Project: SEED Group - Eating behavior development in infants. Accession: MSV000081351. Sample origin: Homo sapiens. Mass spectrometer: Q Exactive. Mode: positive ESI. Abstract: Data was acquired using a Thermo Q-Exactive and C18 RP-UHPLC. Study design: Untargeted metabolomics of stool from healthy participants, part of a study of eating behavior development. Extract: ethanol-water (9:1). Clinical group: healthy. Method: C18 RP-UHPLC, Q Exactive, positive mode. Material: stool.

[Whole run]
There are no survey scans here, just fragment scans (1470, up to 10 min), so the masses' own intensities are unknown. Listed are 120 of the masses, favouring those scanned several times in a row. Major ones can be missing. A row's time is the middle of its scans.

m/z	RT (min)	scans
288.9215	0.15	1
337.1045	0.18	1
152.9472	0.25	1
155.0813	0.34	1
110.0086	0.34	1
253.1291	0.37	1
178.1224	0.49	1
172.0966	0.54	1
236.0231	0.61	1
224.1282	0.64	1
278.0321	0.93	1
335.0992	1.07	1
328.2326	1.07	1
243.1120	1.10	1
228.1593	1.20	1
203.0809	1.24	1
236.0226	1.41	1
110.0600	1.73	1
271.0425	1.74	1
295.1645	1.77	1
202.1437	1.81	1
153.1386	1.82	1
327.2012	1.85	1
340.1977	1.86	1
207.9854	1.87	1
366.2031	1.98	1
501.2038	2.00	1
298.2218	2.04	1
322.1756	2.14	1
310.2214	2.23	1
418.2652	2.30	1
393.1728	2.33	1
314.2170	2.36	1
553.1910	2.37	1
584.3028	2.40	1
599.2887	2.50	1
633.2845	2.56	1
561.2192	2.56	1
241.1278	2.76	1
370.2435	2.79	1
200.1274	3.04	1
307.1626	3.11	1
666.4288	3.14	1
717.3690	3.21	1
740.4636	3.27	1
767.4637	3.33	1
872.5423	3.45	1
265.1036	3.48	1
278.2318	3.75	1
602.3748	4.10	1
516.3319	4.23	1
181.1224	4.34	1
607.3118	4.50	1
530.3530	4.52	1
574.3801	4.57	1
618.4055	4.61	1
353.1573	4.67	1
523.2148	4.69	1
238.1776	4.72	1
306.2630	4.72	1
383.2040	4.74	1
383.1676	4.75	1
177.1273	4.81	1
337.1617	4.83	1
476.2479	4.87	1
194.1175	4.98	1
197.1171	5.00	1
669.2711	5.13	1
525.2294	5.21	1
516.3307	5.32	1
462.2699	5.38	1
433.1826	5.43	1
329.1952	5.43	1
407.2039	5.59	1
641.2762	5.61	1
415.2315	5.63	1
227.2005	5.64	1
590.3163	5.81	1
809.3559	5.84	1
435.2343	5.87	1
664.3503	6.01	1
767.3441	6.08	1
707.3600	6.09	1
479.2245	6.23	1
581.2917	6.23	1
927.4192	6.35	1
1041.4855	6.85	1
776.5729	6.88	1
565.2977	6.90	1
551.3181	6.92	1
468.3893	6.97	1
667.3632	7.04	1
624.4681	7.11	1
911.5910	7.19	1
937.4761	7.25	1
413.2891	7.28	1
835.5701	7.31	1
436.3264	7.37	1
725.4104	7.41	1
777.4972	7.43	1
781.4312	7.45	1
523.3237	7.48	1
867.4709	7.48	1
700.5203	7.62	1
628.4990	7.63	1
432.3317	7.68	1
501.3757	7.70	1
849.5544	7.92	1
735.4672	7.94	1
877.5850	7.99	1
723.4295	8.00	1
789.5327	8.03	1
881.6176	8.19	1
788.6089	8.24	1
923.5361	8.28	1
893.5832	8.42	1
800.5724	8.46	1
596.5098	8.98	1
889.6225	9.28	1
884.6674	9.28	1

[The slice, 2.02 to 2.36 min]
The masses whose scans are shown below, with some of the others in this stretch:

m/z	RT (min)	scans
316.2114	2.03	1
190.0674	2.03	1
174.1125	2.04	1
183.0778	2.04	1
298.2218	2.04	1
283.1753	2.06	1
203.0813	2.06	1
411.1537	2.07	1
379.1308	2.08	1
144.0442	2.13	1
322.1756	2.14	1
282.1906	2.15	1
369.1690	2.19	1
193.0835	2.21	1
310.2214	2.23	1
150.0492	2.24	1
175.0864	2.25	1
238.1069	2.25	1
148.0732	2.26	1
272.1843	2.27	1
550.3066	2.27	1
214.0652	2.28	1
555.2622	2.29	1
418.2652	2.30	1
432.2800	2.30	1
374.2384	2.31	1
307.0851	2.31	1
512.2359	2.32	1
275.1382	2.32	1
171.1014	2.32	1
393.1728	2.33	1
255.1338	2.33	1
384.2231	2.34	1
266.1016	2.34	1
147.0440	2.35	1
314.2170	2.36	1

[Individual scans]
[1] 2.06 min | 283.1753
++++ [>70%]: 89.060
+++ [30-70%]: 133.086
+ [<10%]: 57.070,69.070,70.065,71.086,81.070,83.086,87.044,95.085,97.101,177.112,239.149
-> Likely Hexaethylene glycol, OCCOCCOCCOCCOCCOCCO (C12H26O7, [M+H]+). Estimated probability 0.87. Likely class: Organooxygen compounds.
Chance of each structure for C12H26O7 [M+H]+:
87% Hexaethylene glycol, OCCOCCOCCOCCOCCOCCO
13% other
Peak formulas, by exact mass:
57.070: C4H9+
69.070: C5H9+
71.086: C5H11+
81.070: C6H9+
83.086: C6H11+
87.044: C4H7O2+
89.060: C4H9O2+ (piece *CCOCCO)
95.085: C7H11+
97.101: C7H13+
177.112: C8H17O4+ (piece *CCOCCOCCOCCO)
239.149: C10H23O6+ (loss of C2H4O)

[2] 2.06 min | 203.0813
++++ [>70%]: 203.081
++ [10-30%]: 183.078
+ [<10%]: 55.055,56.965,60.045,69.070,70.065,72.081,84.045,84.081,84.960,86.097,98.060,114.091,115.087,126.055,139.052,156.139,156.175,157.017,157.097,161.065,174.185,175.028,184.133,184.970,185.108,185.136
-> Small ions: 84.045 C4H6NO+, 72.081 C4H10N+, 70.065 C4H8N+, 69.070 C5H9+, 60.045 C2H6NO+, 55.055 C4H7+. No formula scored well. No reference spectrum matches.

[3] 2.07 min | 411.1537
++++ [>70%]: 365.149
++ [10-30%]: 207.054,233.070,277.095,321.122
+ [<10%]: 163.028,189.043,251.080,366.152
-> Mass differences fit CH2O2 to 365.149. Candidate ion formulas, none certain: C14H27N4O8S+ 0.17. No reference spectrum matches.

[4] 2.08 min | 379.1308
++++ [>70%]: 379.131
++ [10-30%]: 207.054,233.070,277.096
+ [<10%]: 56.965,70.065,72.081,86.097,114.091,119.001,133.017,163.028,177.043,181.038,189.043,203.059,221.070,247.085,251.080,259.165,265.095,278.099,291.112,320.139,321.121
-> Reads as metal adduct ion. Estimated probability 0.52.

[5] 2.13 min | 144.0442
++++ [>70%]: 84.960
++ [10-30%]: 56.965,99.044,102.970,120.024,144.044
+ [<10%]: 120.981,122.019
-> Tentative composition C9H6NO+. Some main peaks are unassigned, so the spectrum may be mixed.

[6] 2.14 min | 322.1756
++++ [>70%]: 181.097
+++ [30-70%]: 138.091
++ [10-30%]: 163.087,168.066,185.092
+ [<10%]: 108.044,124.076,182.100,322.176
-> Tentative composition C16H24N3O4+. This ion alone may not settle the call. Estimated probability 0.76.
Peak formulas, by exact mass:
108.044: C6H6NO+
124.076: C7H10NO+ (loss of C9H14N2O3)
138.091: C8H12NO+ (loss of C8H12N2O3)
163.087: C9H11N2O+ (loss of C7H13NO3)
168.066: C8H10NO3+ (loss of C8H14N2O)
181.097: C9H13N2O2+ (loss of C7H11NO2)
185.092: C8H13N2O3+ (loss of C8H11NO)
322.176: precursor

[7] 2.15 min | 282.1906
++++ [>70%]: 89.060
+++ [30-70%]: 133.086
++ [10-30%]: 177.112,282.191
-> Likely 18-Crown-6, C1COCCOCCOCCOCCOCCO1 (C12H24O6, [M+NH4]+). Estimated probability 0.79. Likely class: Organooxygen compounds.
Chance of each structure for C12H24O6 [M+NH4]+:
79% 18-Crown-6, C1COCCOCCOCCOCCOCCO1
21% other
Peak formulas, by exact mass:
89.060: C4H9O2+ (loss of C8H19NO4)
177.112: C8H17O4+ (loss of C4H11NO2)
282.191: precursor

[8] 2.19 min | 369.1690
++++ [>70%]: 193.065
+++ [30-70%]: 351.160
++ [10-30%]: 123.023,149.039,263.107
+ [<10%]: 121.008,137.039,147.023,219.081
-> Mass differences fit H2O to 351.160. Candidate ion formulas, none certain: C16H26N4O4P+ 0.26. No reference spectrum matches.

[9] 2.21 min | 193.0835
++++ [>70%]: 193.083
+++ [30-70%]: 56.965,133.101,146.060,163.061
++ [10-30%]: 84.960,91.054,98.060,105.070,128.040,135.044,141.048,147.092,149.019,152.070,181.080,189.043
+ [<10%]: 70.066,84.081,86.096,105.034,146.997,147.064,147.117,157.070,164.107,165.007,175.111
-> Small ions: 147.092 C9H11N2+, 98.060 C5H8NO+, 86.096 C5H12N+, 84.081 C5H10N+, 70.066 C4H8N+. No formula scored well. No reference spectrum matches.

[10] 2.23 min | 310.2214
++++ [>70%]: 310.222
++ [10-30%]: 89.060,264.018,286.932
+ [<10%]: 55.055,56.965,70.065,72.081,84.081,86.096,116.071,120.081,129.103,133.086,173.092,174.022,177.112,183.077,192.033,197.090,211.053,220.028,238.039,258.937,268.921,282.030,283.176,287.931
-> Tentative composition C14H32NO6+. A better scan would help confirm this.

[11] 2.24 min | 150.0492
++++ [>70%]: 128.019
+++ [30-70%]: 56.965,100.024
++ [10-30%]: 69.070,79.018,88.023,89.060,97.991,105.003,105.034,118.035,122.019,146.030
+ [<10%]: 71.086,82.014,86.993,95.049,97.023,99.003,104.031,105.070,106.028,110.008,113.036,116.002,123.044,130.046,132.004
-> Small ions: 105.070 C8H9+. No formula scored well. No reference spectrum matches.

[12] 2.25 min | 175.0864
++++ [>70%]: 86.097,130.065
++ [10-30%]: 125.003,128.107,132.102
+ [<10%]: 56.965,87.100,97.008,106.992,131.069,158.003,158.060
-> [M+H]+ of C10H10N2O; best candidate, uncertain: indole-3-acetamide, NC(=O)Cc1c[nH]c2ccccc12. Some main peaks are unassigned, so the spectrum may be mixed.

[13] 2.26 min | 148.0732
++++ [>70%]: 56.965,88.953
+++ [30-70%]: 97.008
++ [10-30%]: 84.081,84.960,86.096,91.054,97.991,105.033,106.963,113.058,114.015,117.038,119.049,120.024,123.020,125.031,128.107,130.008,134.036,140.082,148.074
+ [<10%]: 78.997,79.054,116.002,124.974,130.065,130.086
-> The ion is C7H11NNaO+. This ion alone may not settle the call. Some main peaks are unassigned, so the spectrum may be mixed.

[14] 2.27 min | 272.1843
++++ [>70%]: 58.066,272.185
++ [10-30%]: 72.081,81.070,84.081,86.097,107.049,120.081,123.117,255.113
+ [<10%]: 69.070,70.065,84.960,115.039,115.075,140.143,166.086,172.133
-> C14H26NO4+; most likely C14H25NO4 as [M+H]+. No structure assigned. Estimated probability 0.89. Likely class: Fatty Acyls.
Chance of each structure for C14H25NO4 [M+H]+:
25% COC(=O)CCC(=O)OC1CC(C)(C)NC(C)(C)C1
23% CC1(C)CC(OC(=O)CCCC(=O)O)CC(C)(C)N1
4% CC(CC(=O)OC1CC(C)(C)NC(C)(C)C1)C(=O)O
48% other
Peak formulas, by exact mass:
58.066: C3H8N+
69.070: C5H9+
70.065: C4H8N+
72.081: C4H10N+
81.070: C6H9+ (loss of C8H17NO4)
84.081: C5H10N+ (loss of C9H16O4)
86.097: C5H12N+ (loss of C9H14O4)
107.049: C7H7O+
115.039: C5H7O3+ (loss of C9H19NO)
115.075: C6H11O2+ (loss of C8H15NO2)
120.081: C8H10N+
123.117: C9H15+ (loss of C5H11NO4)
140.143: C9H18N+ (loss of C5H8O4)
172.133: C9H18NO2+ (loss of C5H8O2)
272.185: precursor

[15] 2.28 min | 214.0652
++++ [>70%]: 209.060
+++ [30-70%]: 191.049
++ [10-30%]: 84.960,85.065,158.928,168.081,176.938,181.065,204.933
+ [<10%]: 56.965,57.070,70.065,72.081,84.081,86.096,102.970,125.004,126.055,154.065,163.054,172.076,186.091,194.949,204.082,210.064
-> Reads as calcium adduct ion (CaC10H12N3+). Estimated probability 0.71.

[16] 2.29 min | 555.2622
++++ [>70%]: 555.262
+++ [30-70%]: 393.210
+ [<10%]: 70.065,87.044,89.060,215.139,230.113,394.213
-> Mass differences fit C6H10O5 to 393.210. Small ions: 89.060 C4H9O2+, 87.044 C4H7O2+, 70.065 C4H8N+. No formula scored well. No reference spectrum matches.

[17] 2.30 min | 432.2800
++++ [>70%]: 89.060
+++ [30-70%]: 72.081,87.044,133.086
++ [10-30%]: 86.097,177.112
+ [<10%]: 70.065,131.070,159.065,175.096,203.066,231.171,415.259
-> The ion is C18H42NO10+. Estimated probability 1.00. Likely class: Organooxygen compounds.
Peak formulas, by exact mass:
87.044: C4H7O2+
89.060: C4H9O2+
131.070: C6H11O3+
159.065: C7H11O4+
175.096: C8H15O4+
177.112: C8H17O4+

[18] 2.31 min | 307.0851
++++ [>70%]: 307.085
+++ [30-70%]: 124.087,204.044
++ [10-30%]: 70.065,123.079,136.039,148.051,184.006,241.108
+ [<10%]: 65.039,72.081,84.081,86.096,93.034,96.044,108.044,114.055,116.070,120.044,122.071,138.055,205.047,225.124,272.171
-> Likely Cc1cc(C)nc(NS(=O)(=O)c2ccc(NC=O)cc2)n1 (C13H14N4O3S, [M+H]+). Estimated probability 0.71. Likely class: Benzene and substituted derivatives.
Chance of each structure for C13H14N4O3S [M+H]+:
71% Cc1cc(C)nc(NS(=O)(=O)c2ccc(NC=O)cc2)n1
29% other
Peak formulas, by exact mass:
65.039: C5H5+
70.065: C4H8N+
72.081: C4H10N+
84.081: C5H10N+
93.034: C6H5O+
96.044: C5H6NO+
108.044: C6H6NO+ (loss of C7H9N3O2S)
114.055: C5H8NO2+ (loss of C8H7N3OS)
116.070: C5H10NO2+ (loss of C8H5N3OS)
120.044: C7H6NO+ (piece *c1ccc(NC=O)cc1)
122.071: C6H8N3+ (piece *Nc1nc(C)cc(C)n1)
123.079: C6H9N3+•
124.087: C6H10N3+ (piece *Nc1nc(C)cc(C)n1)
136.039: C7H6NO2+ (loss of C6H9N3OS)
138.055: C7H8NO2+ (loss of C6H7N3OS)
148.051: C7H6N3O+ (loss of C6H9NO2S)
184.006: C7H6NO3S+ (piece *S(=O)(=O)c1ccc(NC=O)cc1)
204.044: C6H10N3O3S+ (loss of C7H5N)
241.108: C13H13N4O+ (loss of H2O2S)
307.085: precursor

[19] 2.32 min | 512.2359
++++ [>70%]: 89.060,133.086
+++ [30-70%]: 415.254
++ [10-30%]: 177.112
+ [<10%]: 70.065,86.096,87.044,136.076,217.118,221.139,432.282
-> Likely O=S(=O)(O)OCCOCCOCCOCCOCCOCCOCCOCCOCCO (C18H38O13S, [M+NH4]+). Estimated probability 0.71. Likely class: Organic sulfuric acids and derivatives.
Chance of each structure for C18H38O13S [M+NH4]+:
71% O=S(=O)(O)OCCOCCOCCOCCOCCOCCOCCOCCOCCO
29% other
Peak formulas, by exact mass:
87.044: C4H7O2+
89.060: C4H9O2+ (piece *CCOCCO)
177.112: C8H17O4+ (piece *CCOCCOCCOCCO)
221.139: C10H21O5+ (piece *CCOCCOCCOCCOCCO)
415.254: C18H39O10+ (piece *OCCOCCOCCOCCOCCOCCOCCOCCOCCO)

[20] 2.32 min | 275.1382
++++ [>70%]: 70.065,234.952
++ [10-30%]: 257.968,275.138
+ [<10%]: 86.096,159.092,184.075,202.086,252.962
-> Tentative composition C15H19N2O3+.

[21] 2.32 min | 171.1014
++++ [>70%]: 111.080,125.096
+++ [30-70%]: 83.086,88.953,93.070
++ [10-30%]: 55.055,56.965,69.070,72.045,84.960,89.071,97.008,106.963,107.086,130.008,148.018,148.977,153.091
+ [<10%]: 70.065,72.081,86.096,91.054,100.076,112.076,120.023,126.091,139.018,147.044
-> C9H15O3+; most likely C9H14O3 as [M+H]+. No structure assigned. Estimated probability 0.78.
Peak formulas, by exact mass:
55.055: C4H7+ (loss of C5H8O3)
69.070: C5H9+ (loss of C4H6O3)
83.086: C6H11+ (loss of C3H4O3)
91.054: C7H7+
93.070: C7H9+ (loss of C2H6O3)
107.086: C8H11+ (loss of CH2O2 + H2O)
111.080: C7H11O+ (loss of C2H4O2)
125.096: C8H13O+ (loss of CH2O2)
153.091: C9H13O2+ (loss of H2O)

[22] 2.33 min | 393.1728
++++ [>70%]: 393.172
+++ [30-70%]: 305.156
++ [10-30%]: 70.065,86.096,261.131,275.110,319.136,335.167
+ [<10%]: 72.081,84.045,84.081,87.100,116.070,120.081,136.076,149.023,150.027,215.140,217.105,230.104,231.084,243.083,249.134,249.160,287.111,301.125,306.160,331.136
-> Mass differences fit C5H8O4 to 261.131. Small ions: 120.081 C8H10N+, 116.070 C5H10NO2+, 86.096 C5H12N+, 84.081 C5H10N+, 84.045 C4H6NO+, 72.081 C4H10N+, 70.065 C4H8N+. No formula scored well. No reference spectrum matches.

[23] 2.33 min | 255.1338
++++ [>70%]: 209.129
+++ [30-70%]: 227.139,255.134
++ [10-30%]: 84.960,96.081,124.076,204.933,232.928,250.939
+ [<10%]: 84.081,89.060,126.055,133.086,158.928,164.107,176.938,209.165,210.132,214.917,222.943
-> C12H19N2O4+; most likely C12H18N2O4 as [M+H]+. No structure assigned. Estimated probability 0.82. Likely class: Carboxylic acids and derivatives.
Chance of each structure for C12H18N2O4 [M+H]+:
11% CC(C)C1OC(=O)C2CCCN2C(=O)CNC1=O (in silico)
11% CCC1CCC2(CC1)NC(=O)N(CC(=O)O)C2=O
78% other
Peak formulas, by exact mass:
84.081: C5H10N+ (loss of C7H9NO4)
89.060: C4H9O2+ (loss of C8H10N2O2)
96.081: C6H10N+ (loss of C6H9NO4)
124.076: C7H10NO+ (loss of C5H9NO3)
126.055: C6H8NO2+ (loss of C6H11NO2)
164.107: C10H14NO+ (loss of C2H5NO3)
209.129: C11H17N2O2+ (loss of CH2O2)
227.139: C11H19N2O3+ (loss of CO)
255.134: precursor

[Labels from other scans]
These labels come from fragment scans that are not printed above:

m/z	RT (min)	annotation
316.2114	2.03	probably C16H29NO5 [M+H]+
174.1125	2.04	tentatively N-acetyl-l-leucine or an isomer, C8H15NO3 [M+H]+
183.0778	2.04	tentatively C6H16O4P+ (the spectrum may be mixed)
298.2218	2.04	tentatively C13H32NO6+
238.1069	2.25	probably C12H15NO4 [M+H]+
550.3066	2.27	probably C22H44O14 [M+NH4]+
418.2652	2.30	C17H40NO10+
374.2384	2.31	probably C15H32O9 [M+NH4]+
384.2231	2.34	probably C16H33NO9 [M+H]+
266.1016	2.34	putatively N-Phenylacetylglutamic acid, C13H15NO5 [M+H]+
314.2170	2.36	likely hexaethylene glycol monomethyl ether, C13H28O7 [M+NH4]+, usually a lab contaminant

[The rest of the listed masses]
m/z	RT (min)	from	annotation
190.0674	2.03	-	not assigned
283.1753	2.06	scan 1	likely Hexaethylene glycol, C12H26O7 [M+H]+, usually a lab contaminant
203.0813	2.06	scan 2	not assigned
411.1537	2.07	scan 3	not assigned
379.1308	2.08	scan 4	probably a metal adduct ion
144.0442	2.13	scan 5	tentatively C9H6NO+ (the spectrum may be mixed)
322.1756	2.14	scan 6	tentatively C16H24N3O4+
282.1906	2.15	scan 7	likely 18-Crown-6, C12H24O6 [M+NH4]+, usually a lab contaminant
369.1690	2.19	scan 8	not assigned
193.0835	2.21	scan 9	not assigned
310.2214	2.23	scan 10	tentatively C14H32NO6+
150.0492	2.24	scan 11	not assigned
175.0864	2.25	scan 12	tentatively indole-3-acetamide, C10H10N2O [M+H]+ (the spectrum may be mixed)
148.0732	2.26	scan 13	probably C7H11NNaO+ (the spectrum may be mixed)
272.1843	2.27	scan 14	probably C14H25NO4 [M+H]+
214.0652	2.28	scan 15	probably a calcium adduct ion
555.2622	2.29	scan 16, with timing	probably [M+Na]+ of the molecule that gives 550.3066 (C22H44O14)
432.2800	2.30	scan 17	C18H42NO10+
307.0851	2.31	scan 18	likely Cc1cc(C)nc(NS(=O)(=O)c2ccc(NC=O)cc2)n1, C13H14N4O3S [M+H]+
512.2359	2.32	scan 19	likely O=S(=O)(O)OCCOCCOCCOCCOCCOCCOCCOCCOCCO, C18H38O13S [M+NH4]+, usually a lab contaminant
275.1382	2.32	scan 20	tentatively C15H19N2O3+
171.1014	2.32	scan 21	probably C9H14O3 [M+H]+
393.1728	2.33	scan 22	not assigned
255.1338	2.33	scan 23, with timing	probably [M+NH4]+ of the molecule that gives 238.1069 (C12H15NO4)
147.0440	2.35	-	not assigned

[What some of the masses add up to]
- At 2.25 min, 2 masses probably come from one molecule, C12H15NO4: 238.1069 [M+H]+ and 255.1338 [M+NH4]+.
- At 2.27 min, 2 masses probably come from one molecule, C22H44O14: 550.3066 [M+NH4]+ and 555.2622 [M+Na]+.